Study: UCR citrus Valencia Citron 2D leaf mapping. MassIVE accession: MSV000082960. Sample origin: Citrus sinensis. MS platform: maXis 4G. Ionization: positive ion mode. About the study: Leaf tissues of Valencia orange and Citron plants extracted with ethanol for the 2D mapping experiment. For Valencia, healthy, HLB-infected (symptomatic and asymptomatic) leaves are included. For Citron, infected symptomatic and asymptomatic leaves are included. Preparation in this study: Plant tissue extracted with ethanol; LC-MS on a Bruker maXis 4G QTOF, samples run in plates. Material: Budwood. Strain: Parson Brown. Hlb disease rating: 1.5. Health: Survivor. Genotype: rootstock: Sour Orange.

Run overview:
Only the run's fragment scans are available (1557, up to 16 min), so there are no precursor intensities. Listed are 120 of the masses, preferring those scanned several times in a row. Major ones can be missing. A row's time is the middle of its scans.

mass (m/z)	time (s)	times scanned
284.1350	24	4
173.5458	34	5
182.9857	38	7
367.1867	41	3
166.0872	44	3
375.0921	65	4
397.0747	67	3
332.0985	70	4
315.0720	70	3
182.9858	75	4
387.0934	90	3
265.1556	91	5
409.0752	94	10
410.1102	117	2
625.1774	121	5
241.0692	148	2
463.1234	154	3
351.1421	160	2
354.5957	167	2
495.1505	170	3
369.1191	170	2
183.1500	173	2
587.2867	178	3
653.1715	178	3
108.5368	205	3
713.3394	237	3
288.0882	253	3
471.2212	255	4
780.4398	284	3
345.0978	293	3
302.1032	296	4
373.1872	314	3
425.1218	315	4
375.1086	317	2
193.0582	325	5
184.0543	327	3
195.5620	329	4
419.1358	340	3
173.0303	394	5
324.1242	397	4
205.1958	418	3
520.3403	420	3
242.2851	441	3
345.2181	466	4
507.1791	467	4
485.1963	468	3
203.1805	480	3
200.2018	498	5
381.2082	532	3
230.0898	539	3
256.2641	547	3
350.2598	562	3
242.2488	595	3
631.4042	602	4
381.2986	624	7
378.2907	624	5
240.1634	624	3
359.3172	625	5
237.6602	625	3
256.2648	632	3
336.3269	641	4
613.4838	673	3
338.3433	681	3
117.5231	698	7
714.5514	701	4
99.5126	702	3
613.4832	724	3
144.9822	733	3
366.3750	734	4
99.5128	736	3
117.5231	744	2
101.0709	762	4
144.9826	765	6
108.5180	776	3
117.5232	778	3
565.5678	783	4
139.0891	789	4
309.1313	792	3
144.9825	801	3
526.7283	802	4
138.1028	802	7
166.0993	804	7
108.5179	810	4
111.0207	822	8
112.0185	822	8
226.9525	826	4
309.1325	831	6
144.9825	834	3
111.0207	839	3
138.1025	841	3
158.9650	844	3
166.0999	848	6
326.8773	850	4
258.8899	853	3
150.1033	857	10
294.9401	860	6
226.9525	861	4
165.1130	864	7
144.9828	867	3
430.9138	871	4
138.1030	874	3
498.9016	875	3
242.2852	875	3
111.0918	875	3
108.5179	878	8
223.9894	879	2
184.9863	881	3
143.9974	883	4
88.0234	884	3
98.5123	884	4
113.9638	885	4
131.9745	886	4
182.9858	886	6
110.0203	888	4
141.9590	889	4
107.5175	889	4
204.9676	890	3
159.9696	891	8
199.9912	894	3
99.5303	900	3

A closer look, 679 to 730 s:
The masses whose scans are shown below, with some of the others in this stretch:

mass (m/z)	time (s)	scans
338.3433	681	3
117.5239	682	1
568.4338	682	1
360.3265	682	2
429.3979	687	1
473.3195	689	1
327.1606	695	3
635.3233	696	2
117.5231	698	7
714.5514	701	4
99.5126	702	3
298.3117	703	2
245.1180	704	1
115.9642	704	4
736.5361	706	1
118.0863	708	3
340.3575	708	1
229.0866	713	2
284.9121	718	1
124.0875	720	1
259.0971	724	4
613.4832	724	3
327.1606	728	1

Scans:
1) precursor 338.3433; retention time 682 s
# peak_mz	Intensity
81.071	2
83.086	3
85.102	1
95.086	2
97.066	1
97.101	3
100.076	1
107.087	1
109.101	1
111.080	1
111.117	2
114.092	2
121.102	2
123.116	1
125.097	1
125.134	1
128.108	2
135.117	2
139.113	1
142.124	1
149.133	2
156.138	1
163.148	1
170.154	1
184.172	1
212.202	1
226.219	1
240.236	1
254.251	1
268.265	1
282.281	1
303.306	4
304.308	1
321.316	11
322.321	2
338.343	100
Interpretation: FA 22:1 amide, C22H43NO, [M+H]+ (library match). The chain is known only by its carbons and double bonds. Belongs to fatty acid amide.
Peak assignments:
  338.343 = C22H44NO+ (precursor)
  321.316 = C22H41O+
  303.306 = C22H39+
  282.281 = C18H36NO+
  268.265 = C17H34NO+
  212.202 = C13H26NO+
  170.154 = C10H20NO+
  163.148 = C12H19+
  156.138 = C9H18NO+
  149.133 = C11H17+
  139.113 = C9H15O+
  135.117 = C10H15+
  128.108 = C7H14NO+
  125.134 = C9H17+
  125.097 = C8H13O+
  123.116 = C9H15+
  121.102 = C9H13+
  114.092 = C6H12NO+
  111.117 = C8H15+
  111.080 = C7H11O+
  109.101 = C8H13+
  100.076 = C5H10NO+
  97.101 = C7H13+
  97.066 = C6H9O+
  95.086 = C7H11+
  85.102 = C6H13+
  83.086 = C6H11+
  81.071 = C6H9+

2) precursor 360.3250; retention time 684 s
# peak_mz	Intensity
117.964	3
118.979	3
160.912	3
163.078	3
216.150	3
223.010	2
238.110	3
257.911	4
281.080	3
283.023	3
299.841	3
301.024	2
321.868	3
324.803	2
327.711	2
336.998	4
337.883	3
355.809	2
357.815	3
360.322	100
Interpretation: Elutes with scan 1, and together they fit one molecule, C22H43NO, as [M+H]+ there and [M+Na]+ here. The ion is then C22H43NNaO+.

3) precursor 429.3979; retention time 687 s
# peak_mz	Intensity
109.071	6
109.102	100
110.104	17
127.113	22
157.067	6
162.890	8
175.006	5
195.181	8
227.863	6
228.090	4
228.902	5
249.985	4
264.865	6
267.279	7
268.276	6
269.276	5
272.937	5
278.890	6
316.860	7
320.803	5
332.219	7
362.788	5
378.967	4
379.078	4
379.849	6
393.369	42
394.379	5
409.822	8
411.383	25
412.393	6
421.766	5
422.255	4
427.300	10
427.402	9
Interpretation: Best ion formula, uncertain: C26H53O4+. A better scan would help confirm this. (p = 0.81).
Peak assignments:
  411.383 = C26H51O3+
  393.369 = C26H49O2+
  127.113 = C8H15O+
  109.102 = C8H13+

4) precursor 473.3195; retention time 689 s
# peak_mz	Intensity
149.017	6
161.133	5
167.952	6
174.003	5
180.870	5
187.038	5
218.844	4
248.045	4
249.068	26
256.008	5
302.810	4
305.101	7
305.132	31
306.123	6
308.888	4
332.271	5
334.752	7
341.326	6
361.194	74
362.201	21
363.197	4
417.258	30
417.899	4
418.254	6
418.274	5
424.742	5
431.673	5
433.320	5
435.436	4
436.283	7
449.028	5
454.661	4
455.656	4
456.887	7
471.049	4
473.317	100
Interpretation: Likely formula C29H45O3P ([M+H]+, ion C29H46O3P+). A better scan would help confirm this. (p = 0.87).
Peak assignments:
  473.317 = C29H46O3P+ (precursor)
  417.258 = C25H38O3P+
  361.194 = C21H30O3P+
  305.132 = C17H22O3P+
  161.133 = C12H17+
Chance of each structure for C29H45O3P [M+H]+:
  0.22 CC(C)(C)c1ccc(OP(C)(=O)Oc2ccc(C(C)(C)C)cc2C(C)(C)C)c(C(C)(C)C)c1
  0.12 bis(2,4-ditert-butylphenyl) methyl phosphite, COP(Oc1ccc(C(C)(C)C)cc1C(C)(C)C)Oc1ccc(C(C)(C)C)cc1C(C)(C)C
  0.10 Cc1cc(C(C)(C)C)c(OP(O)Oc2ccc(C(C)(C)C)cc2C(C)(C)C)c(C(C)(C)C)c1
  0.56 not listed

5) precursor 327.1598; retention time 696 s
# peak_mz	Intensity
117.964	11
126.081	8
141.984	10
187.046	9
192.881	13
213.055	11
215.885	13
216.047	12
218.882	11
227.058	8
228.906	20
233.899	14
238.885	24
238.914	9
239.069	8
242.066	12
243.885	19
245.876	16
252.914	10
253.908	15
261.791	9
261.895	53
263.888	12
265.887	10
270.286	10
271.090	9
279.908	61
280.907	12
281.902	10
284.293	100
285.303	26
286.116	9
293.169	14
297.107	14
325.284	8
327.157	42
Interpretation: Best ion formula, uncertain: C20H23O4+. A better scan would help confirm this. Much of the strong signal is not assigned to this ion.

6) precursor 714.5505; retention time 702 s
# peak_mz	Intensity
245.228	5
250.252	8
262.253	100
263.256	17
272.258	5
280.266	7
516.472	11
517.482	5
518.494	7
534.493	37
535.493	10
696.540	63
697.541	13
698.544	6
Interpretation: A weak lead: HexCer 34:2;O3, C40H75NO9, [M+H]+. (p = 0.50).
Peak assignments:
  696.540 = C40H74NO8+
  518.494 = C34H64NO2+
  517.482 = C31H65O5+
  280.266 = C18H34NO+
  272.258 = C16H34NO2+
  262.253 = C18H32N+
  250.252 = C17H32N+
  245.228 = C18H29+

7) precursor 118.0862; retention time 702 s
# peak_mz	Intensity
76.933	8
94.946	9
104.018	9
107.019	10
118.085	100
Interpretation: Ion formula C5H12NO2+; adduct and structure open.

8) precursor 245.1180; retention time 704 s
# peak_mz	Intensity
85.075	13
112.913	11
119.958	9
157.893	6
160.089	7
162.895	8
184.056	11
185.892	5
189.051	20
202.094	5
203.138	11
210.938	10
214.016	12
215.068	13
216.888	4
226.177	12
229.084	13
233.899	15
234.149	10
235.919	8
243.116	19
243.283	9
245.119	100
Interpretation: Ion formula C15H17O3+; adduct and structure open. A better scan would help confirm this. Much of the strong signal is not assigned to this ion.

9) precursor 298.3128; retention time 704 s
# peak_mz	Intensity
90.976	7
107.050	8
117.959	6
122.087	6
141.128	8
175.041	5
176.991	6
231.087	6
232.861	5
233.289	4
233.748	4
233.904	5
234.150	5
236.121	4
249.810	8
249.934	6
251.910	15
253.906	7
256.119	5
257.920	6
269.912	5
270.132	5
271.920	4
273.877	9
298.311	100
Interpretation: Best ion formula, uncertain: C19H40NO+. A better scan would help confirm this.

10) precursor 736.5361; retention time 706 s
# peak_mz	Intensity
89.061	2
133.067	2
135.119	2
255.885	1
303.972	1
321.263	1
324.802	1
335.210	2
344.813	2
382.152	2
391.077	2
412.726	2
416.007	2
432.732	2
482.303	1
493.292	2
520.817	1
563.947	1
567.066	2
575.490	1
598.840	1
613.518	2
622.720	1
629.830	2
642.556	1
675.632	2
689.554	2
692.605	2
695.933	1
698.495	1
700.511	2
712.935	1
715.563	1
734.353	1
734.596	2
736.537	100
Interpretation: Appears at about the same time as scan 6, and together they fit one molecule, C40H75NO9, as [M+H]+ there and [M+Na]+ here. The ion is then C40H75NNaO9+.

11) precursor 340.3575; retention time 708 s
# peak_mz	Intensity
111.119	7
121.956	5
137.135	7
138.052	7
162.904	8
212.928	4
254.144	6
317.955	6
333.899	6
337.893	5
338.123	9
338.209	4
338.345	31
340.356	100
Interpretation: Best ion formula, uncertain: C22H46NO+. A better scan would help confirm this.

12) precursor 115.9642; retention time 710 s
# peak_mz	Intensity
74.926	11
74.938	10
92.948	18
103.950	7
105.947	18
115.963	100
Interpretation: Likely inorganic or metal-containing ion. A better scan would help confirm this. (p = 0.72)

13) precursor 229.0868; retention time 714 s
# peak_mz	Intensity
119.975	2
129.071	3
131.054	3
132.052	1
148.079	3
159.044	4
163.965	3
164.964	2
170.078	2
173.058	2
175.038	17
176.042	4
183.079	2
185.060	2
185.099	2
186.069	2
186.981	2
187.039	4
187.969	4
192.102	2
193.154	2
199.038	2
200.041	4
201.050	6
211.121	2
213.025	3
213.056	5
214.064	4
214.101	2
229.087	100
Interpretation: Likely formula C14H12O3 ([M+H]+, ion C14H13O3+).

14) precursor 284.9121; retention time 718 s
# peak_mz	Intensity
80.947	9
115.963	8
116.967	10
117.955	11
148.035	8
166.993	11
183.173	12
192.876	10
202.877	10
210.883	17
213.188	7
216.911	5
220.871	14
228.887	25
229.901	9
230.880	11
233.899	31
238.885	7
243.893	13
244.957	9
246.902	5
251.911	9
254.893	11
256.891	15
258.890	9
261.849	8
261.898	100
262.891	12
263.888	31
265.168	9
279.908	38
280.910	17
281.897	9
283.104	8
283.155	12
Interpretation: Likely inorganic or metal-containing ion. A better scan would help confirm this. (p = 0.63)

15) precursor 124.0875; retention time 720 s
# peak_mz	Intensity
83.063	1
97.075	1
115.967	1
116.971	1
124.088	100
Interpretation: Best ion formula, uncertain: C6H10N3+. A better scan would help confirm this.

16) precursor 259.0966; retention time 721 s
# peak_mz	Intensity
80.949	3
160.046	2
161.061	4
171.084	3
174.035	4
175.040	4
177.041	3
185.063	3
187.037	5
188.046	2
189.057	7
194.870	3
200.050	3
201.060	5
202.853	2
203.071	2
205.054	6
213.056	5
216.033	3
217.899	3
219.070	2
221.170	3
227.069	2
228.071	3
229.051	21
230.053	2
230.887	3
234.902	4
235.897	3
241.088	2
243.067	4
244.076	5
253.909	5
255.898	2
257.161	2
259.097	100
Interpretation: Ion formula C15H15O4+; adduct and structure open.

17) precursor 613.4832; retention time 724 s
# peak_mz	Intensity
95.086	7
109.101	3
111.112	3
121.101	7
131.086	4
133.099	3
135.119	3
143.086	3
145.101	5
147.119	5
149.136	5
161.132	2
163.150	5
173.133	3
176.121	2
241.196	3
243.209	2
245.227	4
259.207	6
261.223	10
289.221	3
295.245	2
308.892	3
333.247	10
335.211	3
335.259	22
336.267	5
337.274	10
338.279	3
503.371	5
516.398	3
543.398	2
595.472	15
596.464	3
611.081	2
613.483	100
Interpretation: Likely formula C39H64O5 ([M+H]+, ion C39H65O5+). (p = 0.92). Likely class: Glycerolipids.
Peak assignments:
  613.483 = C39H65O5+ (precursor)
  595.472 = C39H63O4+
  503.371 = C31H51O5+
  337.274 = C21H37O3+
  335.259 = C21H35O3+
  261.223 = C18H29O+
  259.207 = C18H27O+
  245.227 = C18H29+
  243.209 = C18H27+
  241.196 = C18H25+
  173.133 = C13H17+
  161.132 = C12H17+
  145.101 = C11H13+
  143.086 = C11H11+
  131.086 = C10H11+
  121.101 = C9H13+
  109.101 = C8H13+
  95.086 = C7H11+

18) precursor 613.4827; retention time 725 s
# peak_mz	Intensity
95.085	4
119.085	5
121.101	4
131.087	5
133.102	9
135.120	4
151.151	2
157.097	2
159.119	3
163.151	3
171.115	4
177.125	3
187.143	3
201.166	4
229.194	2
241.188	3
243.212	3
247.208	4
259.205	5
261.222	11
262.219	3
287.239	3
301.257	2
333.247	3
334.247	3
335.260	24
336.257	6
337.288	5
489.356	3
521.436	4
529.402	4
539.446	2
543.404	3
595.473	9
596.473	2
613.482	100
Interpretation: Likely formula C39H64O5 ([M+H]+, ion C39H65O5+). (p = 0.94). Likely class: Glycerolipids.
Peak assignments:
  613.482 = C39H65O5+ (precursor)
  595.473 = C39H63O4+
  543.404 = C34H55O5+
  539.446 = C36H59O3+
  529.402 = C37H53O2+
  521.436 = C36H57O2+
  489.356 = C30H49O5+
  337.288 = C25H37+
  335.260 = C21H35O3+
  287.239 = C20H31O+
  261.222 = C18H29O+
  259.205 = C18H27O+
  243.212 = C18H27+
  229.194 = C17H25+
  171.115 = C13H15+
  133.102 = C10H13+
  121.101 = C9H13+
  119.085 = C9H11+
  95.085 = C7H11+

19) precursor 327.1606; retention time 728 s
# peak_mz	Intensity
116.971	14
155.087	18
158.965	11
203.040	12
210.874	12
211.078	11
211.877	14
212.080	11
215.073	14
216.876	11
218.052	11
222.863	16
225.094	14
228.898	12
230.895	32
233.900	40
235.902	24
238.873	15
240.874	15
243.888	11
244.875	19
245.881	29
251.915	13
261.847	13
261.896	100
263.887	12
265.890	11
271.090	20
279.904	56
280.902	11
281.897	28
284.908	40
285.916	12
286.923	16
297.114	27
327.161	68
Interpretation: Best ion formula, uncertain: C20H23O4+. A better scan would help confirm this. Much of the strong signal is not assigned to this ion.

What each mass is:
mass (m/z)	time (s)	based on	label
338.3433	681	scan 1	putatively FA 22:1 amide, C22H43NO [M+H]+, usually a lab contaminant
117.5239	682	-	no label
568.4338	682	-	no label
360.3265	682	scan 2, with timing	probably [M+Na]+ of the molecule that gives 338.3433 (putatively FA 22:1 amide), usually a lab contaminant
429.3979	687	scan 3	tentatively C26H53O4+
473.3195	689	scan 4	probably C29H45O3P [M+H]+
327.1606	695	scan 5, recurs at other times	tentatively C20H23O4+ (the spectrum may be mixed) (perhaps background, or a peak's tail)
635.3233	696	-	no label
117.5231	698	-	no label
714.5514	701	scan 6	tentatively HexCer 34:2;O3, C40H75NO9 [M+H]+
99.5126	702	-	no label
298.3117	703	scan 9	tentatively C19H40NO+
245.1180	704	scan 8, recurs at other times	probably C15H17O3+ (the spectrum may be mixed) (perhaps background, or a peak's tail)
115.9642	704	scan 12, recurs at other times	probably an inorganic or metal-containing ion (perhaps background, or a peak's tail)
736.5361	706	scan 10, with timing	probably [M+Na]+ of the molecule that gives 714.5514 (tentatively HexCer 34:2;O3)
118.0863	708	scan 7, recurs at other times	probably C5H12NO2+ (perhaps background, or a peak's tail)
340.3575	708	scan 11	tentatively C22H46NO+
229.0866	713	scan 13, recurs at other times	probably C14H12O3 [M+H]+ (perhaps background, or a peak's tail)
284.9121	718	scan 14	probably an inorganic or metal-containing ion
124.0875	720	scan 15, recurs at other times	tentatively C6H10N3+ (perhaps background, or a peak's tail)
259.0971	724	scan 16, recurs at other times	probably C15H15O4+ (perhaps background, or a peak's tail)
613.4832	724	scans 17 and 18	probably C39H64O5 [M+H]+
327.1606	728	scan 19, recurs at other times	tentatively C20H23O4+ (the spectrum may be mixed) (perhaps background, or a peak's tail)

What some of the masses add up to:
- At 681 s, 2 masses probably come from one molecule, putatively FA 22:1 amide (C22H43NO), usually a lab contaminant: 338.3433 [M+H]+ and 360.3265 [M+Na]+.
- At 701 s, 2 masses probably come from one molecule, tentatively HexCer 34:2;O3 (C40H75NO9): 714.5514 [M+H]+ and 736.5361 [M+Na]+.